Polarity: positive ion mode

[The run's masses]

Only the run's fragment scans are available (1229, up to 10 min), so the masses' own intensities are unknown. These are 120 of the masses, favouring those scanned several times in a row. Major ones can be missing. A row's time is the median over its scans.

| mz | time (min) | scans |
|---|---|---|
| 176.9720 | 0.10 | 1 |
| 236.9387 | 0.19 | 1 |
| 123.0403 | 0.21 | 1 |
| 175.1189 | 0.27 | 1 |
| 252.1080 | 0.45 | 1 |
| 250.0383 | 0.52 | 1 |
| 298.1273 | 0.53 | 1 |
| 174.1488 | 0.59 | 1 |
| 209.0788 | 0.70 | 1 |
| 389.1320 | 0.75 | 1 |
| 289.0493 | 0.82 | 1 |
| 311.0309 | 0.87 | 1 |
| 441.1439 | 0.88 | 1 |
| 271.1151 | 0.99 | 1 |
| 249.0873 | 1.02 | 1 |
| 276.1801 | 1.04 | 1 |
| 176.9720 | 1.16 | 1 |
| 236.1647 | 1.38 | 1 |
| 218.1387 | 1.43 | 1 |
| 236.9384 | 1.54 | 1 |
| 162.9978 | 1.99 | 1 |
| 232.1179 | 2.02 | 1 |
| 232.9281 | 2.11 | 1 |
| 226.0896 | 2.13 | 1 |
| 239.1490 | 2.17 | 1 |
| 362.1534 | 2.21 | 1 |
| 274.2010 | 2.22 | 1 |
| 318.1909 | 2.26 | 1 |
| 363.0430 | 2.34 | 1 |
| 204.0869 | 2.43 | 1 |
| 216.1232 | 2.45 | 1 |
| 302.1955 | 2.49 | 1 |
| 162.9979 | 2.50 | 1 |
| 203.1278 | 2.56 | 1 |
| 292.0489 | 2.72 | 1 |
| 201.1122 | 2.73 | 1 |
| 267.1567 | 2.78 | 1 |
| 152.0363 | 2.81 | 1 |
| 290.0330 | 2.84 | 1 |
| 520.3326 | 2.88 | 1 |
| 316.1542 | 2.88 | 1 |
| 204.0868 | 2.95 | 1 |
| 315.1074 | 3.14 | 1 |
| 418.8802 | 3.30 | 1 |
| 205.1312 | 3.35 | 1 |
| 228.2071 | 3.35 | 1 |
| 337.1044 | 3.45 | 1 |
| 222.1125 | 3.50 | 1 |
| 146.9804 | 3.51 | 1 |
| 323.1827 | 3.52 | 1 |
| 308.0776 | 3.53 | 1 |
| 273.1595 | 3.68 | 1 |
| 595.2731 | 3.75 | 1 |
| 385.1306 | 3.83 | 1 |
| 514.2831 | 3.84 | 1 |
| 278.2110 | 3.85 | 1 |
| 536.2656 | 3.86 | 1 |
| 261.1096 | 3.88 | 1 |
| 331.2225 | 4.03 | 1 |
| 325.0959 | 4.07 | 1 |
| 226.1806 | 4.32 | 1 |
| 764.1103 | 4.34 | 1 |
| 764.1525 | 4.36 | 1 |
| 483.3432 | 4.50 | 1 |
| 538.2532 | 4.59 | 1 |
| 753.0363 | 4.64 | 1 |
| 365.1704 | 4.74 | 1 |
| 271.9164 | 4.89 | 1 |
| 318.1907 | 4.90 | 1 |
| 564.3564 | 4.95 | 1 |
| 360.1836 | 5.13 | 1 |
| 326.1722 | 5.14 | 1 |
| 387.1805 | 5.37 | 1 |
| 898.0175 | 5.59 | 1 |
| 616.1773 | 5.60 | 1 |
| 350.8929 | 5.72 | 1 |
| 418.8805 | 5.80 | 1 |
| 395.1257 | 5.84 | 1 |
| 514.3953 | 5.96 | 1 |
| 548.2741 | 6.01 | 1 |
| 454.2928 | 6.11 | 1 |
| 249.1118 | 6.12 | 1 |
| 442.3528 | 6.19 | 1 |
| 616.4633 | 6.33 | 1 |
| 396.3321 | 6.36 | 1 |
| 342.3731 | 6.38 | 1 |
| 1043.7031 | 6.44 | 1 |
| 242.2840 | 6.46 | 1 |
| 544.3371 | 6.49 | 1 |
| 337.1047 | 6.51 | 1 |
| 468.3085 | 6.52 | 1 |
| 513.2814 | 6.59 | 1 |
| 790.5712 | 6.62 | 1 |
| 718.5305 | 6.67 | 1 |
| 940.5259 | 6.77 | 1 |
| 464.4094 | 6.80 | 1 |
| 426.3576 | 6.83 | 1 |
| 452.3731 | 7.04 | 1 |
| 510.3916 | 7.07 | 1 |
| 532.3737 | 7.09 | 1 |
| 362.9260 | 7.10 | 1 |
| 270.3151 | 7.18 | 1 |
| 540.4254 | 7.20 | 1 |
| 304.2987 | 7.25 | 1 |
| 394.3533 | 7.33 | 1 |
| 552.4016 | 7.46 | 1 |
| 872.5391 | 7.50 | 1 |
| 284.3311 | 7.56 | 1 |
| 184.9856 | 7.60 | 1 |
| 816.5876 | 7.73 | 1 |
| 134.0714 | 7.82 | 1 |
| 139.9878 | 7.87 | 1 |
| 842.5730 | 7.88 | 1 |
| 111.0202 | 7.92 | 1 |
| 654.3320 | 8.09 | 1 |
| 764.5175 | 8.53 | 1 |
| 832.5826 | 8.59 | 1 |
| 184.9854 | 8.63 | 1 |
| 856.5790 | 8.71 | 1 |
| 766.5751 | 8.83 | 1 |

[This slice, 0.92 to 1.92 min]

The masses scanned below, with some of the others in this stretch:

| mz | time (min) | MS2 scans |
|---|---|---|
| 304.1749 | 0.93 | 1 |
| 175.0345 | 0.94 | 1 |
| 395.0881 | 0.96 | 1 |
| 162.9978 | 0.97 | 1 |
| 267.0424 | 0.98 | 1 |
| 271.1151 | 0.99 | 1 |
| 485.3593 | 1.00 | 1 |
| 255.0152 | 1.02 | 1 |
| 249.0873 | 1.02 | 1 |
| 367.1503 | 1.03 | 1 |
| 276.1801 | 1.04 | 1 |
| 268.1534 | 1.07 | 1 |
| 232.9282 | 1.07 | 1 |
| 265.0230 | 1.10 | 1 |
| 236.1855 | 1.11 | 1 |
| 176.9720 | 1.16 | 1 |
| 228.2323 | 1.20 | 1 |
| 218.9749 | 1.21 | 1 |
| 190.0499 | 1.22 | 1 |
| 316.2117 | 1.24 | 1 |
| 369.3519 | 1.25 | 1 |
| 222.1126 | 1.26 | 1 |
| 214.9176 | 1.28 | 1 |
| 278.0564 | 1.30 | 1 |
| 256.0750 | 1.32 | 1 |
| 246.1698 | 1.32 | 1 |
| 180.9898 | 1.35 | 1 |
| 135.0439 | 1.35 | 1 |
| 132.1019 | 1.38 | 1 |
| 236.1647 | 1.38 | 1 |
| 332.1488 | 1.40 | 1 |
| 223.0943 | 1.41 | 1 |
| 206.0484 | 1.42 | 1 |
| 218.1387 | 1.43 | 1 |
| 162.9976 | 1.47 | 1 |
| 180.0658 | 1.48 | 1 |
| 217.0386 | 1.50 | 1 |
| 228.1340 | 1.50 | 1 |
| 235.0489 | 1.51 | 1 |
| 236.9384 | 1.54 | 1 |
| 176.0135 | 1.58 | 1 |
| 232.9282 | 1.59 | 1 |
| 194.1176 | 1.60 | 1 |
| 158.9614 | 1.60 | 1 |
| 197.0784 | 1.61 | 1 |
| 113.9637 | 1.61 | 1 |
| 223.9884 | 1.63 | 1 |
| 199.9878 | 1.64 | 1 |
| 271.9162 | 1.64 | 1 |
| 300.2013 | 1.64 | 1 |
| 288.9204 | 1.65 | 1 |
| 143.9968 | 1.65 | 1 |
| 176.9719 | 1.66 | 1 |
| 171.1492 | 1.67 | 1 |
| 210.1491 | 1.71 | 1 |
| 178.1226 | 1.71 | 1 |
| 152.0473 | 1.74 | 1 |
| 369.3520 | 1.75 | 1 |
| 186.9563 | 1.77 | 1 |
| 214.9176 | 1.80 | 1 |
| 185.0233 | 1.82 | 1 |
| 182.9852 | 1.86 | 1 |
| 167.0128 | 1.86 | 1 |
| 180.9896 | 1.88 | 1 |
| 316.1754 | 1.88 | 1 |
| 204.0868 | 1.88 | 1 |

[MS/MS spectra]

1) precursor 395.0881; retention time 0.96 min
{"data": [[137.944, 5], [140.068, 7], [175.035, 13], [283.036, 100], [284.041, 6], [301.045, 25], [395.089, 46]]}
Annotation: Candidate ion formulas, none certain: C18H15ClF3N4O+ 0.13. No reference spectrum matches.

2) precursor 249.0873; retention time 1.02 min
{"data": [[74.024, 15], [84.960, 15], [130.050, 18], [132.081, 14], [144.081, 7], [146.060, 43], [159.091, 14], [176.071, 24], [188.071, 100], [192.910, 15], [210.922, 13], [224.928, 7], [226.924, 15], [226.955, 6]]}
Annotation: Likely formula C12H12N2O4 ([M+H]+, ion C12H13N2O4+). Confidence 0.95.
Structure candidates for C12H12N2O4 [M+H]+, most likely first: 3-(2-amino-2-carboxyethyl)indole-1-carboxylic acid, NC(Cc1cn(C(=O)O)c2ccccc12)C(=O)O 35%; 2-(carboxyamino)-3-(1H-indol-3-yl)propanoic acid, O=C(O)NC(Cc1c[nH]c2ccccc12)C(=O)O 14%; none of these 51%

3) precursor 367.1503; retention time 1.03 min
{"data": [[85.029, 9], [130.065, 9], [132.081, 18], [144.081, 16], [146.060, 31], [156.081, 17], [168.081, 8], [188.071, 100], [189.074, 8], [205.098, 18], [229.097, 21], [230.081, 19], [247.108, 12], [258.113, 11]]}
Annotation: C17H22N2O7, [M+H]+: 1-beta-D-Glucopyranosyl-L-tryptophan or an isomer (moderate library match). c1(CC(N)C(=O)O)cn(C2OC(CO)C(O)C(O)C2O)c2ccccc12

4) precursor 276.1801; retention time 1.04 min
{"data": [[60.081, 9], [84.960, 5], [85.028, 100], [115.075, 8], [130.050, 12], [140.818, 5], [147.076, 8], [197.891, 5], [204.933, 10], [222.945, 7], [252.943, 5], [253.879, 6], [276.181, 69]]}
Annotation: Fragments are those of a acylcarnitine. Mass fits CAR 6:0;O, C13H25NO5, as [M+H]+. Only the carbons, unsaturation and extra oxygens of the chain are known.

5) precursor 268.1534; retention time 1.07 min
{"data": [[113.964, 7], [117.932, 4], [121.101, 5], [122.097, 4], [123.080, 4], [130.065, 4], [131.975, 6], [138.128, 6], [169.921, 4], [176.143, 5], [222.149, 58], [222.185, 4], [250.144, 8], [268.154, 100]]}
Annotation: Mass differences fit H2O to 250.144, CH2O2 to 222.149. Fragments with one fitting formula: 138.128 C9H16N+, 123.080 C8H11O+, 122.097 C8H12N+, 121.101 C9H13+. Candidate ion formulas, none certain: C14H22NO4+ 0.83. The first would be C14H21NO4 as [M+H]+. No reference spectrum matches. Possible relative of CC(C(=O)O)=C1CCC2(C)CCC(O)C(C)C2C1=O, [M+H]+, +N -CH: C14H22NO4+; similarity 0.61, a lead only.

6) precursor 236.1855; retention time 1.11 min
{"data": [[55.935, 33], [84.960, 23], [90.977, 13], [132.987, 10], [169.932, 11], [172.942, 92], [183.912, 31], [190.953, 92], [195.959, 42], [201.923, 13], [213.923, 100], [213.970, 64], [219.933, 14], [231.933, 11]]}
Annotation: No formula scored well. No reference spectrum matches.

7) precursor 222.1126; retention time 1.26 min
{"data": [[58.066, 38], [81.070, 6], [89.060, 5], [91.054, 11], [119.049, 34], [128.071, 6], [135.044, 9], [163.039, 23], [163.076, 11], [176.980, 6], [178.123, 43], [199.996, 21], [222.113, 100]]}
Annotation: Ion formula probably C12H16NO3+. Confidence 0.77.

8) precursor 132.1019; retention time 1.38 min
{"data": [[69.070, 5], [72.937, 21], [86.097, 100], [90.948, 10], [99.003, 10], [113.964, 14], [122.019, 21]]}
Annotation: Likely formula C6H13NO2 ([M+H]+, ion C6H14NO2+). Confidence 0.98. Likely class: Carboxylic acids and derivatives.
Structure candidates for C6H13NO2 [M+H]+, most likely first: Leucine, CC(C)CC(N)C(=O)O 29%; Isoleucine, CCC(C)C(N)C(=O)O 12%; Norleucine, CCCCC(N)C(=O)O 5%; none of these 54%

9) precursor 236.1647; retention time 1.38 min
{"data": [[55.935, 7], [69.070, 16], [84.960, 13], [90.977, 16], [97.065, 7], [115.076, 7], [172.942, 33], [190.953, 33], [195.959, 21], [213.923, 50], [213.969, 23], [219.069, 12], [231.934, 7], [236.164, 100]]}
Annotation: Fragments with one fitting formula: 115.076 C6H11O2+, 97.065 C6H9O+, 69.070 C5H9+. No formula scored well. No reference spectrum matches.

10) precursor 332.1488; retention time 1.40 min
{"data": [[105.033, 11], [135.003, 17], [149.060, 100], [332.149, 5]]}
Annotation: Likely Diethylene glycol dibenzoate, O=C(OCCOCCOC(=O)c1ccccc1)c1ccccc1 or a close isomer (C18H18O5, [M+NH4]+). Confidence 0.86. Likely class: Benzene and substituted derivatives.
Structure candidates for C18H18O5 [M+NH4]+, most likely first: Diethylene glycol dibenzoate, O=C(OCCOCCOC(=O)c1ccccc1)c1ccccc1 47%; none of these 53%

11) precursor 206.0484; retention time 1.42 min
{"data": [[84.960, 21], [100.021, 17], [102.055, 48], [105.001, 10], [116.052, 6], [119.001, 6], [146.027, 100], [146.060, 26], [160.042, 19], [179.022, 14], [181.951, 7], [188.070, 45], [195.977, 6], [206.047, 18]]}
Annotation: Likely formula C7H11NO4S ([M+H]+, ion C7H12NO4S+). Confidence 0.95. Likely class: Carboxylic acids and derivatives.
Structure candidates for C7H11NO4S [M+H]+, most likely first: CC1(CC(=O)O)NC(C(=O)O)CS1 (in silico) 8%; COC(=O)C1(C)NC(C(=O)O)CS1 (in silico) 4%; none of these 88%

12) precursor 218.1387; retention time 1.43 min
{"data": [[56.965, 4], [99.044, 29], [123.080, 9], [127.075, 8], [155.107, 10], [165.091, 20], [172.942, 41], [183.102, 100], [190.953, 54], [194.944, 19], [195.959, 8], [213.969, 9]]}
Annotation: Likely formula C10H16O4 ([M+NH4]+, ion C10H20NO4+). Confidence 0.98.
Structure candidates for C10H16O4 [M+NH4]+, most likely first: 6,9-dioxo-decanoic acid, CC(=O)CCC(=O)CCCCC(=O)O 18%; none of these 82%

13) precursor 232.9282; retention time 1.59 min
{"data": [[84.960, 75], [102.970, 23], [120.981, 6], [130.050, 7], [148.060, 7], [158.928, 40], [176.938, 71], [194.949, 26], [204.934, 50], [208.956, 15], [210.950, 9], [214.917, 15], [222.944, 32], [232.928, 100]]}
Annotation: Likely inorganic or metal-containing ion. Confidence 0.80.

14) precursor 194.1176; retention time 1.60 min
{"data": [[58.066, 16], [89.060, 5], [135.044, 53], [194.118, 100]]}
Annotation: Mass differences fit C3H9N to 135.044. Tentatively (4-carboxyphenyl)methyl-trimethylazanium, C[N+](C)(C)Cc1ccc(C(=O)O)cc1 (C11H16NO2, [M]+). Confidence 0.57.
Structure candidates for C11H16NO2 [M]+, most likely first: (4-carboxyphenyl)methyl-trimethylazanium, C[N+](C)(C)Cc1ccc(C(=O)O)cc1 57%; (3-carboxyphenyl)methyl-trimethylazanium, C[N+](C)(C)Cc1cccc(C(=O)O)c1 6%; none of these 37%

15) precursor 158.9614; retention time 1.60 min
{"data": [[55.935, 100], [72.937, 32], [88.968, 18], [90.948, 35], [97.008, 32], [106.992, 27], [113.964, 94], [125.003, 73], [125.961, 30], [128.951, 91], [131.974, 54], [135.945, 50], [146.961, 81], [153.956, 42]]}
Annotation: Likely salt cluster ion. Confidence 0.80.

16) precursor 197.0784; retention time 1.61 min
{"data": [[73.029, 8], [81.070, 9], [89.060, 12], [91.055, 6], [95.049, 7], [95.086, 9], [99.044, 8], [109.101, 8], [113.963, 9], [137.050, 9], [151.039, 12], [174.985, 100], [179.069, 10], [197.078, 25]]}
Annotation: Ion formula probably C8H14NaO4+. This spectrum alone may not be enough to confirm it. Some main peaks are unassigned, so the spectrum may be mixed.

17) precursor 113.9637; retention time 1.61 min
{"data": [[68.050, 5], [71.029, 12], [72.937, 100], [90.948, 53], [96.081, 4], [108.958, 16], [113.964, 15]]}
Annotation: Reads as iron adduct ion (FeC2H4NO+). Confidence 0.97.

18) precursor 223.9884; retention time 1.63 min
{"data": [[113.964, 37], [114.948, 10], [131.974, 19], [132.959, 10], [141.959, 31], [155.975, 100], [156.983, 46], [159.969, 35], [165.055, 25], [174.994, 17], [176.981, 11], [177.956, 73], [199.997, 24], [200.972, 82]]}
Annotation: Likely inorganic or metal-containing ion. Confidence 0.80.

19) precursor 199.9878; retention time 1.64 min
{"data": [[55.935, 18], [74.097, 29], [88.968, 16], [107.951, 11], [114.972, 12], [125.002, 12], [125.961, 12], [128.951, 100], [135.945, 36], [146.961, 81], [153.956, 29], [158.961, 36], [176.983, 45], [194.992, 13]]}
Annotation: Likely inorganic or metal-containing ion. Confidence 0.80.

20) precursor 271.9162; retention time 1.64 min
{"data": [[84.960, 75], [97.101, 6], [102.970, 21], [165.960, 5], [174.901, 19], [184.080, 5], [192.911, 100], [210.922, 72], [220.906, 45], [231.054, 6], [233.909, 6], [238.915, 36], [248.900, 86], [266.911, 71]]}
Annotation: Likely inorganic or metal-containing ion. Confidence 0.80.

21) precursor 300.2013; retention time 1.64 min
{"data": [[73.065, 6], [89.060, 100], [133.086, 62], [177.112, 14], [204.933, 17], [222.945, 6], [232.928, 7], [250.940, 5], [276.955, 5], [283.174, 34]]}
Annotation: Mass differences fit NH3 to 283.174. Likely Hexaethylene glycol, OCCOCCOCCOCCOCCOCCO (C12H26O7, [M+NH4]+). Confidence 0.79.
Structure candidates for C12H26O7 [M+NH4]+, most likely first: Hexaethylene glycol, OCCOCCOCCOCCOCCOCCO 79%; none of these 21%

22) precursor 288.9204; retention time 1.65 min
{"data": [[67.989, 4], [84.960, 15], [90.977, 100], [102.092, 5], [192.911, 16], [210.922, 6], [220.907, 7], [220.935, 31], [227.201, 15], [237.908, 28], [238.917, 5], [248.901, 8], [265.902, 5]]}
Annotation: Likely inorganic or metal-containing ion. Confidence 0.80.

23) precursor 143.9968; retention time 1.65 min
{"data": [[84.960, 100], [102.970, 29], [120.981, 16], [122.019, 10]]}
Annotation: Likely inorganic or metal-containing ion. Confidence 0.80.

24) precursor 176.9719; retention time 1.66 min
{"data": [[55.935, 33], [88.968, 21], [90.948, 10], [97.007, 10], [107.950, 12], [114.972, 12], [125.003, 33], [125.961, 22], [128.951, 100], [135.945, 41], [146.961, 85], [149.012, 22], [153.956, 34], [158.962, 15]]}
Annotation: Likely inorganic or metal-containing ion. Confidence 0.80.

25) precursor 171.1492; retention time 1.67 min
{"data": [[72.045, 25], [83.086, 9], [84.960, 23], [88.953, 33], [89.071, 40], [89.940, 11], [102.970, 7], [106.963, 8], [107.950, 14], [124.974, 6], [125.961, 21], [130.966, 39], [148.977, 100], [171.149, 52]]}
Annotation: Ion formula probably C9H19N2O+. Some main peaks are unassigned, so the spectrum may be mixed.

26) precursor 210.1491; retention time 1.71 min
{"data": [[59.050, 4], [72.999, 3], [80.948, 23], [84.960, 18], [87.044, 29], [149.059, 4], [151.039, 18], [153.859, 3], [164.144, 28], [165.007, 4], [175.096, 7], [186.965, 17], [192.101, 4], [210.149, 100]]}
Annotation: Mass differences fit CH2O2 to 164.144. Likely formula C12H19NO2 ([M+H]+, ion C12H20NO2+).

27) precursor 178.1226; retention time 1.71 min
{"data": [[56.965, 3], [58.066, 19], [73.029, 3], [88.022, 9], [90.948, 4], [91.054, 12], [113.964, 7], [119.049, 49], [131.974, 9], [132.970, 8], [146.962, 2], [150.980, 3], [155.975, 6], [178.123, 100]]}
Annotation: Composition C11H16NO+; not identified further. Confidence 0.99.

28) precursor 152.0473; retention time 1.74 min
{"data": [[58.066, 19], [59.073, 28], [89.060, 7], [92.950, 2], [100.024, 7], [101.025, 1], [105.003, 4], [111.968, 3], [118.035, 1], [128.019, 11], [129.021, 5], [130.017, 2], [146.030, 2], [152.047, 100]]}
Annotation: Fragments with one fitting formula: 89.060 C4H9O2+, 58.066 C3H8N+. No formula scored well. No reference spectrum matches.

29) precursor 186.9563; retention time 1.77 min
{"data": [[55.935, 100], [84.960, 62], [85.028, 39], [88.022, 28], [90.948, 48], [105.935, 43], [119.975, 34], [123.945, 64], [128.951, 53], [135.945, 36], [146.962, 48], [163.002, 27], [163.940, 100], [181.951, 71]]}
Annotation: Likely inorganic or metal-containing ion. Confidence 0.80.

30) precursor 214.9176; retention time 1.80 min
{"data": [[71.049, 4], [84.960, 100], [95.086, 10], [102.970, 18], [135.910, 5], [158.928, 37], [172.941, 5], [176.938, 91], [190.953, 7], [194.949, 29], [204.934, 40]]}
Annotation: Likely inorganic or metal-containing ion. Confidence 0.80.

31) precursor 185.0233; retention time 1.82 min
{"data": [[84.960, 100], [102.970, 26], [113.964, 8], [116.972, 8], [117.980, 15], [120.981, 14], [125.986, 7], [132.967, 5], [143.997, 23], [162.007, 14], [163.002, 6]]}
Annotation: Likely inorganic or metal-containing ion. Confidence 0.80.

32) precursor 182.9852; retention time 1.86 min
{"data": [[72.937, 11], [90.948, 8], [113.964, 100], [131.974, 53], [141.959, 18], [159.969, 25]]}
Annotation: Likely inorganic or metal-containing ion. Confidence 0.80.

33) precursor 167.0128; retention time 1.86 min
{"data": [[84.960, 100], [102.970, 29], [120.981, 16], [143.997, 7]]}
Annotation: Likely inorganic or metal-containing ion. Confidence 0.80.

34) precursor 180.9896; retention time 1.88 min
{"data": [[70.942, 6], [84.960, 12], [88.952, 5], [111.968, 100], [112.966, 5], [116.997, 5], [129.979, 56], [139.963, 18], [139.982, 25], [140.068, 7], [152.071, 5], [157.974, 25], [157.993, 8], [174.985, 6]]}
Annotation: Likely inorganic or metal-containing ion. Confidence 0.80.

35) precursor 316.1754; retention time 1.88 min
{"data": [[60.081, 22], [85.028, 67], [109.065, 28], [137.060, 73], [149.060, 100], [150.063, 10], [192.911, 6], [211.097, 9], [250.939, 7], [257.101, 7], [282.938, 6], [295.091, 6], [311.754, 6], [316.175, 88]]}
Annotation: Fragments are those of a acylcarnitine. Mass fits CAR 8:2;O2, C15H25NO6, as [M+H]+. Only the carbons, unsaturation and extra oxygens of the chain are known.

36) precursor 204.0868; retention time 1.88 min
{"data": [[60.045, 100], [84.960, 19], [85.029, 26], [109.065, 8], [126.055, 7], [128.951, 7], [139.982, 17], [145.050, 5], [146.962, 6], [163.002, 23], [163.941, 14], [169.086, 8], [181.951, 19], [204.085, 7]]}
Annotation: Ion formula probably C8H14NO5+. This spectrum alone may not be enough to confirm it. Confidence 0.82.
Structure candidates, most likely first: N-Acetyl-glucopyranosylamine, CC(=O)NC1OC(CO)C(O)C(O)C1O as [M+H-H2O]+ 7%; CC(=O)NC1=CC(O)C(O)C(CO)O1 as [M+H]+ 4%; none of these 89%

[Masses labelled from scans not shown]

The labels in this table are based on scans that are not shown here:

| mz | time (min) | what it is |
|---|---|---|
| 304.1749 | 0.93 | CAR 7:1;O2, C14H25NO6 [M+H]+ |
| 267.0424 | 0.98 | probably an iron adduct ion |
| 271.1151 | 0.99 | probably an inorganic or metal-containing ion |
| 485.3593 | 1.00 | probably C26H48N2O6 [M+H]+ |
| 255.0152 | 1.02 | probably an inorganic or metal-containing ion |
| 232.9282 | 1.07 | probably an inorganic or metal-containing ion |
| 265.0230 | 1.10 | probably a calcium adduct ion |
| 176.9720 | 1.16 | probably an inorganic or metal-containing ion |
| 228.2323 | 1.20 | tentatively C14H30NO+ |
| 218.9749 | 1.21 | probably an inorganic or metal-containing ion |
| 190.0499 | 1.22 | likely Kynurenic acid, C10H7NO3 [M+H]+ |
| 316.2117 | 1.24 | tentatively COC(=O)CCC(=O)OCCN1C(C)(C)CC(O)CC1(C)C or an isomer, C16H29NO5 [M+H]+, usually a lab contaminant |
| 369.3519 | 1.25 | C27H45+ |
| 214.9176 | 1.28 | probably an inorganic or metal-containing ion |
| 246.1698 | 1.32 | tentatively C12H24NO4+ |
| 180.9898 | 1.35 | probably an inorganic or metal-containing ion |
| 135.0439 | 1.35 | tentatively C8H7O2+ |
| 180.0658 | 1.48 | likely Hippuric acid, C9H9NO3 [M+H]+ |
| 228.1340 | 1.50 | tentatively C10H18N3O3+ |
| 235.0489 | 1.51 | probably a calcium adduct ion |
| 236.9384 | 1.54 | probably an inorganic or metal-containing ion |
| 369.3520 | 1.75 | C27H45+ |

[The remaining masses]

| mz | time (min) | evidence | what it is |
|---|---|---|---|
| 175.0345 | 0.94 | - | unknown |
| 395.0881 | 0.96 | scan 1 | unknown |
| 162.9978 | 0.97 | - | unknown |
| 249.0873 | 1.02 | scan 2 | probably C12H12N2O4 [M+H]+ |
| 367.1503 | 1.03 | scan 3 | tentatively 1-beta-D-Glucopyranosyl-L-tryptophan or an isomer, C17H22N2O7 [M+H]+ |
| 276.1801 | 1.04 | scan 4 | CAR 6:0;O, C13H25NO5 [M+H]+ |
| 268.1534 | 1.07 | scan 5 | unknown |
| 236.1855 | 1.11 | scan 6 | unknown |
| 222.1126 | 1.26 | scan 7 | tentatively C12H16NO3+ |
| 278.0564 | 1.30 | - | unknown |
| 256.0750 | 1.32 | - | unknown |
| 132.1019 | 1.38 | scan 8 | probably C6H13NO2 [M+H]+ |
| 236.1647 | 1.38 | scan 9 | unknown |
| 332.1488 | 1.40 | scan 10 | likely Diethylene glycol dibenzoate or an isomer, C18H18O5 [M+NH4]+, usually a lab contaminant |
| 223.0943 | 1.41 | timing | probably [M+Na]+ of the molecule that gives 218.1387 (C10H16O4) |
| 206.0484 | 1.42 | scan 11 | probably C7H11NO4S [M+H]+ |
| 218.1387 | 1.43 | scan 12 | probably C10H16O4 [M+NH4]+ |
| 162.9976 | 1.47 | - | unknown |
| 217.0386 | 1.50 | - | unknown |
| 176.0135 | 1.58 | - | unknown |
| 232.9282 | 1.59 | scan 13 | probably an inorganic or metal-containing ion |
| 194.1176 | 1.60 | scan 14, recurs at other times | tentatively (4-carboxyphenyl)methyl-trimethylazanium, C11H16NO2 [M]+, usually a lab contaminant (perhaps background, or a peak's tail) |
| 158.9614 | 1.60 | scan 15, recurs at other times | probably a salt cluster ion (perhaps background, or a peak's tail) |
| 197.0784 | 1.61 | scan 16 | tentatively C8H14NaO4+ (the spectrum may be mixed) |
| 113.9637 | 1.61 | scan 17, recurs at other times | probably an iron adduct ion (perhaps background, or a peak's tail) |
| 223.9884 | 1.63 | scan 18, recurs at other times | probably an inorganic or metal-containing ion (perhaps background, or a peak's tail) |
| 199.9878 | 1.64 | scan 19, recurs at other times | probably an inorganic or metal-containing ion (perhaps background, or a peak's tail) |
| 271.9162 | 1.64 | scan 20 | probably an inorganic or metal-containing ion |
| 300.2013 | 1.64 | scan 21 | likely Hexaethylene glycol, C12H26O7 [M+NH4]+, usually a lab contaminant |
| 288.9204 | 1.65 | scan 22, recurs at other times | probably an inorganic or metal-containing ion (perhaps background, or a peak's tail) |
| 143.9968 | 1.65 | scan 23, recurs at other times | probably an inorganic or metal-containing ion (perhaps background, or a peak's tail) |
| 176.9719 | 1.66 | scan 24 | probably an inorganic or metal-containing ion |
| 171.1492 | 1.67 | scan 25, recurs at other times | tentatively C9H19N2O+ (the spectrum may be mixed) (perhaps background, or a peak's tail) |
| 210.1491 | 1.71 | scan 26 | probably C12H19NO2 [M+H]+ |
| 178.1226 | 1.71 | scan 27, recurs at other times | C11H16NO+ (perhaps background, or a peak's tail) |
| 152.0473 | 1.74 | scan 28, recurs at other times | unknown (perhaps background, or a peak's tail) |
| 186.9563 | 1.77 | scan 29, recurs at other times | probably an inorganic or metal-containing ion (perhaps background, or a peak's tail) |
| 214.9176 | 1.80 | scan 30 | probably an inorganic or metal-containing ion |
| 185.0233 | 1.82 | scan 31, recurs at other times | probably an inorganic or metal-containing ion (perhaps background, or a peak's tail) |
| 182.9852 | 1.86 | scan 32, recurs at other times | probably an inorganic or metal-containing ion (perhaps background, or a peak's tail) |
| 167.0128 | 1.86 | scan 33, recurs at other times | probably an inorganic or metal-containing ion (perhaps background, or a peak's tail) |
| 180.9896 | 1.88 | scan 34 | probably an inorganic or metal-containing ion |
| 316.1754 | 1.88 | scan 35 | CAR 8:2;O2, C15H25NO6 [M+H]+ |
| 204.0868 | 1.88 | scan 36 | tentatively C8H14NO5+ |

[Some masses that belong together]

- At 1.43 min, 2 masses probably come from one molecule, C10H16O4: 218.1387 [M+NH4]+ and 223.0943 [M+Na]+.